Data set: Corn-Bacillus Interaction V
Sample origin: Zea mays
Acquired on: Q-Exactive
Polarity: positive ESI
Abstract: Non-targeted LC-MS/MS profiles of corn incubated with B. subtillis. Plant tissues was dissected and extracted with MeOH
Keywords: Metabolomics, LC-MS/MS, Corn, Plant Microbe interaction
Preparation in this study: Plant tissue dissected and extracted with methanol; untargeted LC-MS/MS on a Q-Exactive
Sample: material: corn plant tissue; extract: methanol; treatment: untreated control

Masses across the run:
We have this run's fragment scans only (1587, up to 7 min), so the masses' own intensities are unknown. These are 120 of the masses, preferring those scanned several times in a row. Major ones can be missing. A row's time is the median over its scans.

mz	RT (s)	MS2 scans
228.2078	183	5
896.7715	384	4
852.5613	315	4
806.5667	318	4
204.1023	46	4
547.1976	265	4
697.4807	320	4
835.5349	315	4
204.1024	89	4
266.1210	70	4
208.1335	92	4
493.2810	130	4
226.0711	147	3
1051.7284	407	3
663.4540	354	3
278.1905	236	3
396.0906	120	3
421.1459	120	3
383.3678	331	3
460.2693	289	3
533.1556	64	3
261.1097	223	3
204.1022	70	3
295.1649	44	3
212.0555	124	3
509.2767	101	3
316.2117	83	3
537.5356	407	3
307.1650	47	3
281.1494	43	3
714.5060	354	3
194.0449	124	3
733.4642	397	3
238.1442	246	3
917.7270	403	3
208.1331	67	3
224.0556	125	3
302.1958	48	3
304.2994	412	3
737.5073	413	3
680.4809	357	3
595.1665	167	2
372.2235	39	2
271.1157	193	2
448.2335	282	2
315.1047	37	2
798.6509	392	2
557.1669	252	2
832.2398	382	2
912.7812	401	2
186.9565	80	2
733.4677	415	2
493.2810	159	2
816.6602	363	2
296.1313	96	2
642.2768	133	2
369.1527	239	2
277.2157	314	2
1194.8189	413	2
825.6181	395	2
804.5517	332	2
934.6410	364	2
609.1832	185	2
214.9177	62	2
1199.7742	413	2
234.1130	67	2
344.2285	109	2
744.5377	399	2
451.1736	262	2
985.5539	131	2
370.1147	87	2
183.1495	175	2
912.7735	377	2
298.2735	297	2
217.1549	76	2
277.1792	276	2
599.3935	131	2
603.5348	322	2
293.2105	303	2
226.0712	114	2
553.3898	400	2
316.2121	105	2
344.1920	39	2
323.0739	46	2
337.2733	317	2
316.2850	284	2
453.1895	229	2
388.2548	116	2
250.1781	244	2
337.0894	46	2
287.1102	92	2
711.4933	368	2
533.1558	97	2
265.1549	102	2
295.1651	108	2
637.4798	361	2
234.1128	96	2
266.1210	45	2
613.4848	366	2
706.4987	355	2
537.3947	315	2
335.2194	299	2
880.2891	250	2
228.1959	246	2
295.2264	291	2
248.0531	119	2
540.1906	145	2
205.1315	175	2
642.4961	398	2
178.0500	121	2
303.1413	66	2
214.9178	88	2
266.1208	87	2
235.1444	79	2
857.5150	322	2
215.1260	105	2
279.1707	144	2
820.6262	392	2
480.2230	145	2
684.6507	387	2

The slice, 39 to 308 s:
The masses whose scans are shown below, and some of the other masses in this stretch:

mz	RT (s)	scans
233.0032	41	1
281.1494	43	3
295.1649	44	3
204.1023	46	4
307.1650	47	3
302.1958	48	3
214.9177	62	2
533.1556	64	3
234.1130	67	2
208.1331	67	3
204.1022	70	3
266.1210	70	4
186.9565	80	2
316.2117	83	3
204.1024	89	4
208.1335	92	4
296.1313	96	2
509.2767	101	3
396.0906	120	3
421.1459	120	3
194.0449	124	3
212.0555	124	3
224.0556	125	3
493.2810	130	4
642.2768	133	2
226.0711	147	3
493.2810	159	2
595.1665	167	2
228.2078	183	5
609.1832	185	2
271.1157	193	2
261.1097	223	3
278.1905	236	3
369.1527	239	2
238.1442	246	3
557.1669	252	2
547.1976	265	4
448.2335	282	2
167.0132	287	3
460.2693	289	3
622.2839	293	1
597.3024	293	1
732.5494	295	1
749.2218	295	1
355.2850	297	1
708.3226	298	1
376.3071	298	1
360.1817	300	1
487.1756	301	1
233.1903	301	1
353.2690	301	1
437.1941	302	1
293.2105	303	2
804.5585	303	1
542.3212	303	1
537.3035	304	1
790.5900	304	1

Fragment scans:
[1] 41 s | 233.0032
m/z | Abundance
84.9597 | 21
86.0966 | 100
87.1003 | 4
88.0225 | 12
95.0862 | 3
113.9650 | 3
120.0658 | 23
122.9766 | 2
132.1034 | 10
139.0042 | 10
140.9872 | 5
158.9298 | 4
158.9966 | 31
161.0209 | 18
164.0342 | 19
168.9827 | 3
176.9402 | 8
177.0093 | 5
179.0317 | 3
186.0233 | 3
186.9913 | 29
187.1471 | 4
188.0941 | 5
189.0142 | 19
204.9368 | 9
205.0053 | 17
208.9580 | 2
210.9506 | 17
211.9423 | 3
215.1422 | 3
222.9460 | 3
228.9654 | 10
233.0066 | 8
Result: Probably not a sample metabolite as such: calcium adduct ion, CaC6H11NO4S+.

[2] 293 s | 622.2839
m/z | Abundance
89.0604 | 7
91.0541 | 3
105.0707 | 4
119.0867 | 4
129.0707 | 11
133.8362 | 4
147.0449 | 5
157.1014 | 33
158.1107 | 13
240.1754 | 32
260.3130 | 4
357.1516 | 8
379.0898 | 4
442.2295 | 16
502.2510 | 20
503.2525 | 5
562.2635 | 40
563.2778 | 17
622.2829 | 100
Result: Precursor loses C2H4O2 to 562.2635. Low-mass fragments fit 157.1014 C12H13+, 91.0541 C7H7+, 89.0604 C4H9O2+. No formula scored well. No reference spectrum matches.

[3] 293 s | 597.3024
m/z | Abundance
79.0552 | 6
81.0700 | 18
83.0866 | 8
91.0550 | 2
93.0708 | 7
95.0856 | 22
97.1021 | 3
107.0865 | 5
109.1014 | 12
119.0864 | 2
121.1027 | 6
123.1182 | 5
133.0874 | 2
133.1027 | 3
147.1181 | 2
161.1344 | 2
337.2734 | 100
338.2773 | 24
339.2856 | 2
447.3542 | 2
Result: Tentatively the lipid LPI 18:2 (C27H49O12P, [M+H]+). This scan alone may not settle the call.

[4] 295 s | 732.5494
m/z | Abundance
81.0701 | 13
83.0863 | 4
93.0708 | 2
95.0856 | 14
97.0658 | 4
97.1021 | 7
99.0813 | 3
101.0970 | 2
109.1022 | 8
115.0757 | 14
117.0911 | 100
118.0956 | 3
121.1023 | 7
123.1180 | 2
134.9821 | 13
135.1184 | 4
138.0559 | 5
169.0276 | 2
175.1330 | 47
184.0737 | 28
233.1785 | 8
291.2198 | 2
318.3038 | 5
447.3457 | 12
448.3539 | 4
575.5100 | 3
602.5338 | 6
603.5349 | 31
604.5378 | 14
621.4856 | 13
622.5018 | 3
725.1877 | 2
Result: Tentatively PPG (12), CC(O)COC(C)COC(C)COC(C)COC(C)COC(C)COC(C)COC(C)COC(C)COC(C)COC(C)COC(C)CO (C36H74O13, [M+NH4]+). Likely class: Organooxygen compounds. This scan alone may not settle the call.
Chance of each structure for C36H74O13 [M+NH4]+: 0.64 PPG (12), CC(O)COC(C)COC(C)COC(C)COC(C)COC(C)COC(C)COC(C)COC(C)COC(C)COC(C)COC(C)CO; 0.04 OCCCOCCCOCCCOCCCOCCCOCCCOCCCOCCCOCCCOCCCOCCCOCCCO; 0.32 not listed

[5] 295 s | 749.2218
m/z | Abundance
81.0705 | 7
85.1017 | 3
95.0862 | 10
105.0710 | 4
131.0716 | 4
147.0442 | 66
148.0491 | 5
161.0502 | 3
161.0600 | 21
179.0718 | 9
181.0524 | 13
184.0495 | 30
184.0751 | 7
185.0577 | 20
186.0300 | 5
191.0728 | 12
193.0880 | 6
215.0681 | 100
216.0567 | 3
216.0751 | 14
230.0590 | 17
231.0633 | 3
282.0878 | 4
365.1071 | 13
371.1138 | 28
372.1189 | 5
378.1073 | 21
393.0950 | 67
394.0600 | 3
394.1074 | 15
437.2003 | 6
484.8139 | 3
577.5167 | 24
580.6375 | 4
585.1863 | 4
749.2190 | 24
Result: Likely formula C40H38O13 ([M+Na]+, ion C40H38NaO13+).

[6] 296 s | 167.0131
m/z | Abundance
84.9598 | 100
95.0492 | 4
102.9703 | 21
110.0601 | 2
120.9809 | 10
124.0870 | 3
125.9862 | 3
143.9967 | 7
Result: Reads as inorganic or metal-containing ion.

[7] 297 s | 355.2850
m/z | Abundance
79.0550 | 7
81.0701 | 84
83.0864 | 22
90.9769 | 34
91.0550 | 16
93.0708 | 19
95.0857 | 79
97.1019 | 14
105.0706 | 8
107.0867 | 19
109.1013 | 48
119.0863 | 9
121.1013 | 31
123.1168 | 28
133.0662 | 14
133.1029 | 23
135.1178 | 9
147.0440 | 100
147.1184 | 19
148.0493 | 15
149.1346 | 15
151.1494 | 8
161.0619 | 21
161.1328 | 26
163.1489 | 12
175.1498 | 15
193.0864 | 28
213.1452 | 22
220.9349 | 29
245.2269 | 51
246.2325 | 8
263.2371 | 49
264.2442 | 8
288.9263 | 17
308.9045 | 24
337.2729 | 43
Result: Composition C21H39O4+; not identified further. Likely class: Fatty Acyls.

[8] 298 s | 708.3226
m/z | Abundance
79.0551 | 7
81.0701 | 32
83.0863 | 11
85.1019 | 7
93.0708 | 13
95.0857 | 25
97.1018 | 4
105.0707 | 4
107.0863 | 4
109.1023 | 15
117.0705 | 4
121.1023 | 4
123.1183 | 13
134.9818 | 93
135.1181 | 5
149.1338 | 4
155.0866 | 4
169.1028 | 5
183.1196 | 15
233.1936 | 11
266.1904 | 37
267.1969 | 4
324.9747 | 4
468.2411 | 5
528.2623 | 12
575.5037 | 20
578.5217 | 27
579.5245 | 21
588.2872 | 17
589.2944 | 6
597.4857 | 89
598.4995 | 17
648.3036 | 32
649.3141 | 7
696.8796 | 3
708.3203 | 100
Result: Low-mass fragments fit 95.0857 C7H11+, 85.1019 C6H13+, 81.0701 C6H9+. No formula scored well. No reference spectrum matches.

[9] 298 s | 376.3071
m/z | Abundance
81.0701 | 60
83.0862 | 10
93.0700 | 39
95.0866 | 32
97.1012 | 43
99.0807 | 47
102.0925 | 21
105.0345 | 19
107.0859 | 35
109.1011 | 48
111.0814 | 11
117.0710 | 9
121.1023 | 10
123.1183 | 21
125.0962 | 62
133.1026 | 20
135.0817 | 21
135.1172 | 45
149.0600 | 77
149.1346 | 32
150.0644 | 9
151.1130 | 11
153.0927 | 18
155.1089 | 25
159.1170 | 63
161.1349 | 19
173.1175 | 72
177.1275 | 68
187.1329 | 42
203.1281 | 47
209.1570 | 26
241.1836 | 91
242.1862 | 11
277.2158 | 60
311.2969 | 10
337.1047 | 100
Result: Assigned product ions: 173.1175 C9H17O3+, 149.0600 C9H9O2+. Likely formula C20H38O5 ([M+NH4]+, ion C20H42NO5+). Likely class: Fatty Acyls.

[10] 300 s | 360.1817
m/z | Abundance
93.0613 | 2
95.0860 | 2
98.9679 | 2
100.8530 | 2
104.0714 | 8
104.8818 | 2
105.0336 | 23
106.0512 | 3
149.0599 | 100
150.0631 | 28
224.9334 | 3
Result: Assigned product ions: 149.0599 C9H9O2+, 105.0336 C7H5O+, 104.0714 C4H10NO2+. Tentative composition C20H26NO5+.

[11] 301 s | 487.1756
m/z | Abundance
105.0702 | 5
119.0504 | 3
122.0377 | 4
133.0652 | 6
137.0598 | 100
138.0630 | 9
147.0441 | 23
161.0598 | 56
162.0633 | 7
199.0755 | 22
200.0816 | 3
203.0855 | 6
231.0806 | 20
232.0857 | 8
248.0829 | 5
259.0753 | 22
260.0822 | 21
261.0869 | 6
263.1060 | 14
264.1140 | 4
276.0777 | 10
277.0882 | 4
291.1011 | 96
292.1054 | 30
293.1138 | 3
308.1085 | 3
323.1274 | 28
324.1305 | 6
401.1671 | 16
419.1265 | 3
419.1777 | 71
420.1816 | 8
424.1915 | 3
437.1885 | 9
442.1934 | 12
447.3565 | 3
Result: Likely formula C29H26O7 ([M+H]+, ion C29H27O7+).

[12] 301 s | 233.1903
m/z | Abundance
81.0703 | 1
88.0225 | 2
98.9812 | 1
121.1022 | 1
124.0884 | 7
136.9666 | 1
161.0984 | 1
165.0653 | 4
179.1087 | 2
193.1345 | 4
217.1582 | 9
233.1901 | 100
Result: Assigned ions: 217.1582 C15H21O+, 121.1022 C9H13+, 81.0703 C6H9+. Likely formula C16H24O ([M+H]+, ion C16H25O+).
Chance of each structure for C16H24O [M+H]+: 0.43 p-Octylacetophenone, CCCCCCCCc1ccc(C(C)=O)cc1; 0.13 1-(3,5-ditert-butylphenyl)ethanone, CC(=O)c1cc(C(C)(C)C)cc(C(C)(C)C)c1; 0.44 not listed

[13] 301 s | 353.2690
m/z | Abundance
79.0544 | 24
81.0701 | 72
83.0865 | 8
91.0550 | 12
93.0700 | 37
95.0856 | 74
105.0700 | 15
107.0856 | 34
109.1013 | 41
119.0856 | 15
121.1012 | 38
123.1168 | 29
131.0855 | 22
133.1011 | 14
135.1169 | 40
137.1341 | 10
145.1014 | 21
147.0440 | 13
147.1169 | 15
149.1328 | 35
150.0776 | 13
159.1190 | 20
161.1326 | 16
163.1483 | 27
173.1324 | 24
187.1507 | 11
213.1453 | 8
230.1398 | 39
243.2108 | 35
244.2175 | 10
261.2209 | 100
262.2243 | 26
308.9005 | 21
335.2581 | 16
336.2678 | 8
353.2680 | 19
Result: Precursor loses H2O to 335.2581. Tentatively the lipid MG 18:3 (C21H36O4, [M+H]+).

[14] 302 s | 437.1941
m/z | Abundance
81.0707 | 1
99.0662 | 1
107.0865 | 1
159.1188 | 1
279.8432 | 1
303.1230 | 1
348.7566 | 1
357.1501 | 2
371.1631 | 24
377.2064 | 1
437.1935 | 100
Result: Tentatively Eplerenone, COC(=O)C1CC2=CC(=O)CCC2(C)C23OC2CC2(C)C(CCC24CCC(=O)O4)C13 (C24H30O6, [M+Na]+).
Chance of each structure for C24H30O6 [M+Na]+: 0.68 Eplerenone, COC(=O)C1CC2=CC(=O)CCC2(C)C23OC2CC2(C)C(CCC24CCC(=O)O4)C13; 0.32 not listed

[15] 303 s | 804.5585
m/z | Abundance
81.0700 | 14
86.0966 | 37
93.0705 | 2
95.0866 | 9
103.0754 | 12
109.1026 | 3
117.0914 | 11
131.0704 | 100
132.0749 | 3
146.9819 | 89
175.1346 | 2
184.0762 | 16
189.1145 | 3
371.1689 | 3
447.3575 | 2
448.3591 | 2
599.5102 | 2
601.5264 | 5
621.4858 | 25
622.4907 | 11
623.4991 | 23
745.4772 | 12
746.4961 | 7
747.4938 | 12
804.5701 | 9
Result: Low-mass fragments fit 131.0704 C6H11O3+, 117.0914 C6H13O2+, 103.0754 C5H11O2+, 86.0966 C5H12N+, 81.0700 C6H9+. No formula scored well. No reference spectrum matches.

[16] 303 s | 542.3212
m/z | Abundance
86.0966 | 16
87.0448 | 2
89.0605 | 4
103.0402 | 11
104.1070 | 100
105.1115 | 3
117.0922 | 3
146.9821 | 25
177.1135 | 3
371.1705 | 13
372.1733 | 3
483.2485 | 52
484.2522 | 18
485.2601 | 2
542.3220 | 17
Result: Precursor loses C3H9N to 483.2485. Likely formula C26H50NO7P ([M+Na]+, ion C26H50NNaO7P+). Likely class: Glycerophospholipids.

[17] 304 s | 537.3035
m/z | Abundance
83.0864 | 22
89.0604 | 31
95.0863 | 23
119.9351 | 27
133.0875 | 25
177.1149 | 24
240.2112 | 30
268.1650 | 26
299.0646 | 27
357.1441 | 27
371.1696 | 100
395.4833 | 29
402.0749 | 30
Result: Peaks explained: 371.1696 C18H27O8+, 95.0863 C7H11+, 89.0604 C4H9O2+, 83.0864 C6H11+. Tentative composition C27H46NaO9+.

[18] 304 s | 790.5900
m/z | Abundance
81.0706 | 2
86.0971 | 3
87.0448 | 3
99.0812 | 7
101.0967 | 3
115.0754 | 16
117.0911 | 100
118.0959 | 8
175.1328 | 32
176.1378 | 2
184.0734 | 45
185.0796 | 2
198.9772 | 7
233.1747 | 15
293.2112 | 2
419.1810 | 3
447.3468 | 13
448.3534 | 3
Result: Low-mass fragments fit 117.0911 C6H13O2+, 115.0754 C6H11O2+. No formula scored well. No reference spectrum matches.

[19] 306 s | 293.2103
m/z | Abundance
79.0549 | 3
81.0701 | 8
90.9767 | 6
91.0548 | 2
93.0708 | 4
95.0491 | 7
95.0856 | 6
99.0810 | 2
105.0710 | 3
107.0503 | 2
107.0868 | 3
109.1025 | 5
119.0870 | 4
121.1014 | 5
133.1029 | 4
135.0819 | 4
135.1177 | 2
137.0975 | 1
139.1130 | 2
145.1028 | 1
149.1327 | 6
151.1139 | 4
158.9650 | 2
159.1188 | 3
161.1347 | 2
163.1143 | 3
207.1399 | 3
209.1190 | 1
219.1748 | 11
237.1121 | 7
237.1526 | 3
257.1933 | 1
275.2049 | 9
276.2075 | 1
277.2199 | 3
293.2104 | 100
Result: Fragment formulas: 219.1748 C15H23O+, 95.0491 C6H7O+, 81.0701 C6H9+. Tentative composition C18H29O3+.

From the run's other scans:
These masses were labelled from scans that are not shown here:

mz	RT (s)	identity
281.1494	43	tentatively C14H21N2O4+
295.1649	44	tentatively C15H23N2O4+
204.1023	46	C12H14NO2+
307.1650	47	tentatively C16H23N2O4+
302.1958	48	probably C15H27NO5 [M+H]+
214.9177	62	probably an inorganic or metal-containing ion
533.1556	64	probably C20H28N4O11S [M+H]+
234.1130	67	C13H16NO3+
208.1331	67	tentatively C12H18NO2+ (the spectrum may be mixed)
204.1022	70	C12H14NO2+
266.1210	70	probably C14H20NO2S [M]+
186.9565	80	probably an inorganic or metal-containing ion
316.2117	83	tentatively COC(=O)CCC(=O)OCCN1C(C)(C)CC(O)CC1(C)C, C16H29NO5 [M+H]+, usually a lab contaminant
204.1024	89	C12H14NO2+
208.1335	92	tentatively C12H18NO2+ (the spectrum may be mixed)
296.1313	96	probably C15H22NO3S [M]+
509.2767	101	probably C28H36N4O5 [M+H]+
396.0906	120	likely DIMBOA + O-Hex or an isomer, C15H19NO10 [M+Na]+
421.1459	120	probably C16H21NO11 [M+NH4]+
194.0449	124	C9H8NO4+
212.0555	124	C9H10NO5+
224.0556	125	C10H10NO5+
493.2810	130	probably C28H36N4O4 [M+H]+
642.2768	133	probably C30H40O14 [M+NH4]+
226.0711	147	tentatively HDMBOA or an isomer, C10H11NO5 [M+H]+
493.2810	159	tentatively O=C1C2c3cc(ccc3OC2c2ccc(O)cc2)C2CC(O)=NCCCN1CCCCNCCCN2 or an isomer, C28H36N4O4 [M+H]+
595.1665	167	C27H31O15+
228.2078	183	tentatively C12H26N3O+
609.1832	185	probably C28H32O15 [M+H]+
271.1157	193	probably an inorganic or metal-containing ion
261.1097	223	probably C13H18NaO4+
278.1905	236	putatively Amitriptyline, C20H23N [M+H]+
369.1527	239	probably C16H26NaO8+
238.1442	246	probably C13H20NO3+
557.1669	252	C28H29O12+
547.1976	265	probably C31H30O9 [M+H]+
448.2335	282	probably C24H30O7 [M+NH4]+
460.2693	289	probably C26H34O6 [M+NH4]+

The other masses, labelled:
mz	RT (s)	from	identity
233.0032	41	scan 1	probably a calcium adduct ion
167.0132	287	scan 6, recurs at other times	probably an inorganic or metal-containing ion (perhaps background, or a peak's tail)
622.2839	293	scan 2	unknown
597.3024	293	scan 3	tentatively LPI 18:2, C27H49O12P [M+H]+
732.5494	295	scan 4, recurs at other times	tentatively PPG (12), C36H74O13 [M+NH4]+, usually a lab contaminant (perhaps background, or a peak's tail)
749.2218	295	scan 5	probably C40H38O13 [M+Na]+
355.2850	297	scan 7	C21H39O4+
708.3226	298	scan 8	unknown
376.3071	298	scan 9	probably C20H38O5 [M+NH4]+
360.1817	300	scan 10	tentatively C20H26NO5+
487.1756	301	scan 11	probably C29H26O7 [M+H]+
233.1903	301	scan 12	probably C16H24O [M+H]+
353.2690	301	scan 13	tentatively MG 18:3, C21H36O4 [M+H]+
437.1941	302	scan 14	tentatively Eplerenone, C24H30O6 [M+Na]+
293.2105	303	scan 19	tentatively C18H29O3+
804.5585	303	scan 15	unknown
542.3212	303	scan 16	probably C26H50NO7P [M+Na]+
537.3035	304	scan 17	tentatively C27H46NaO9+
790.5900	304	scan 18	unknown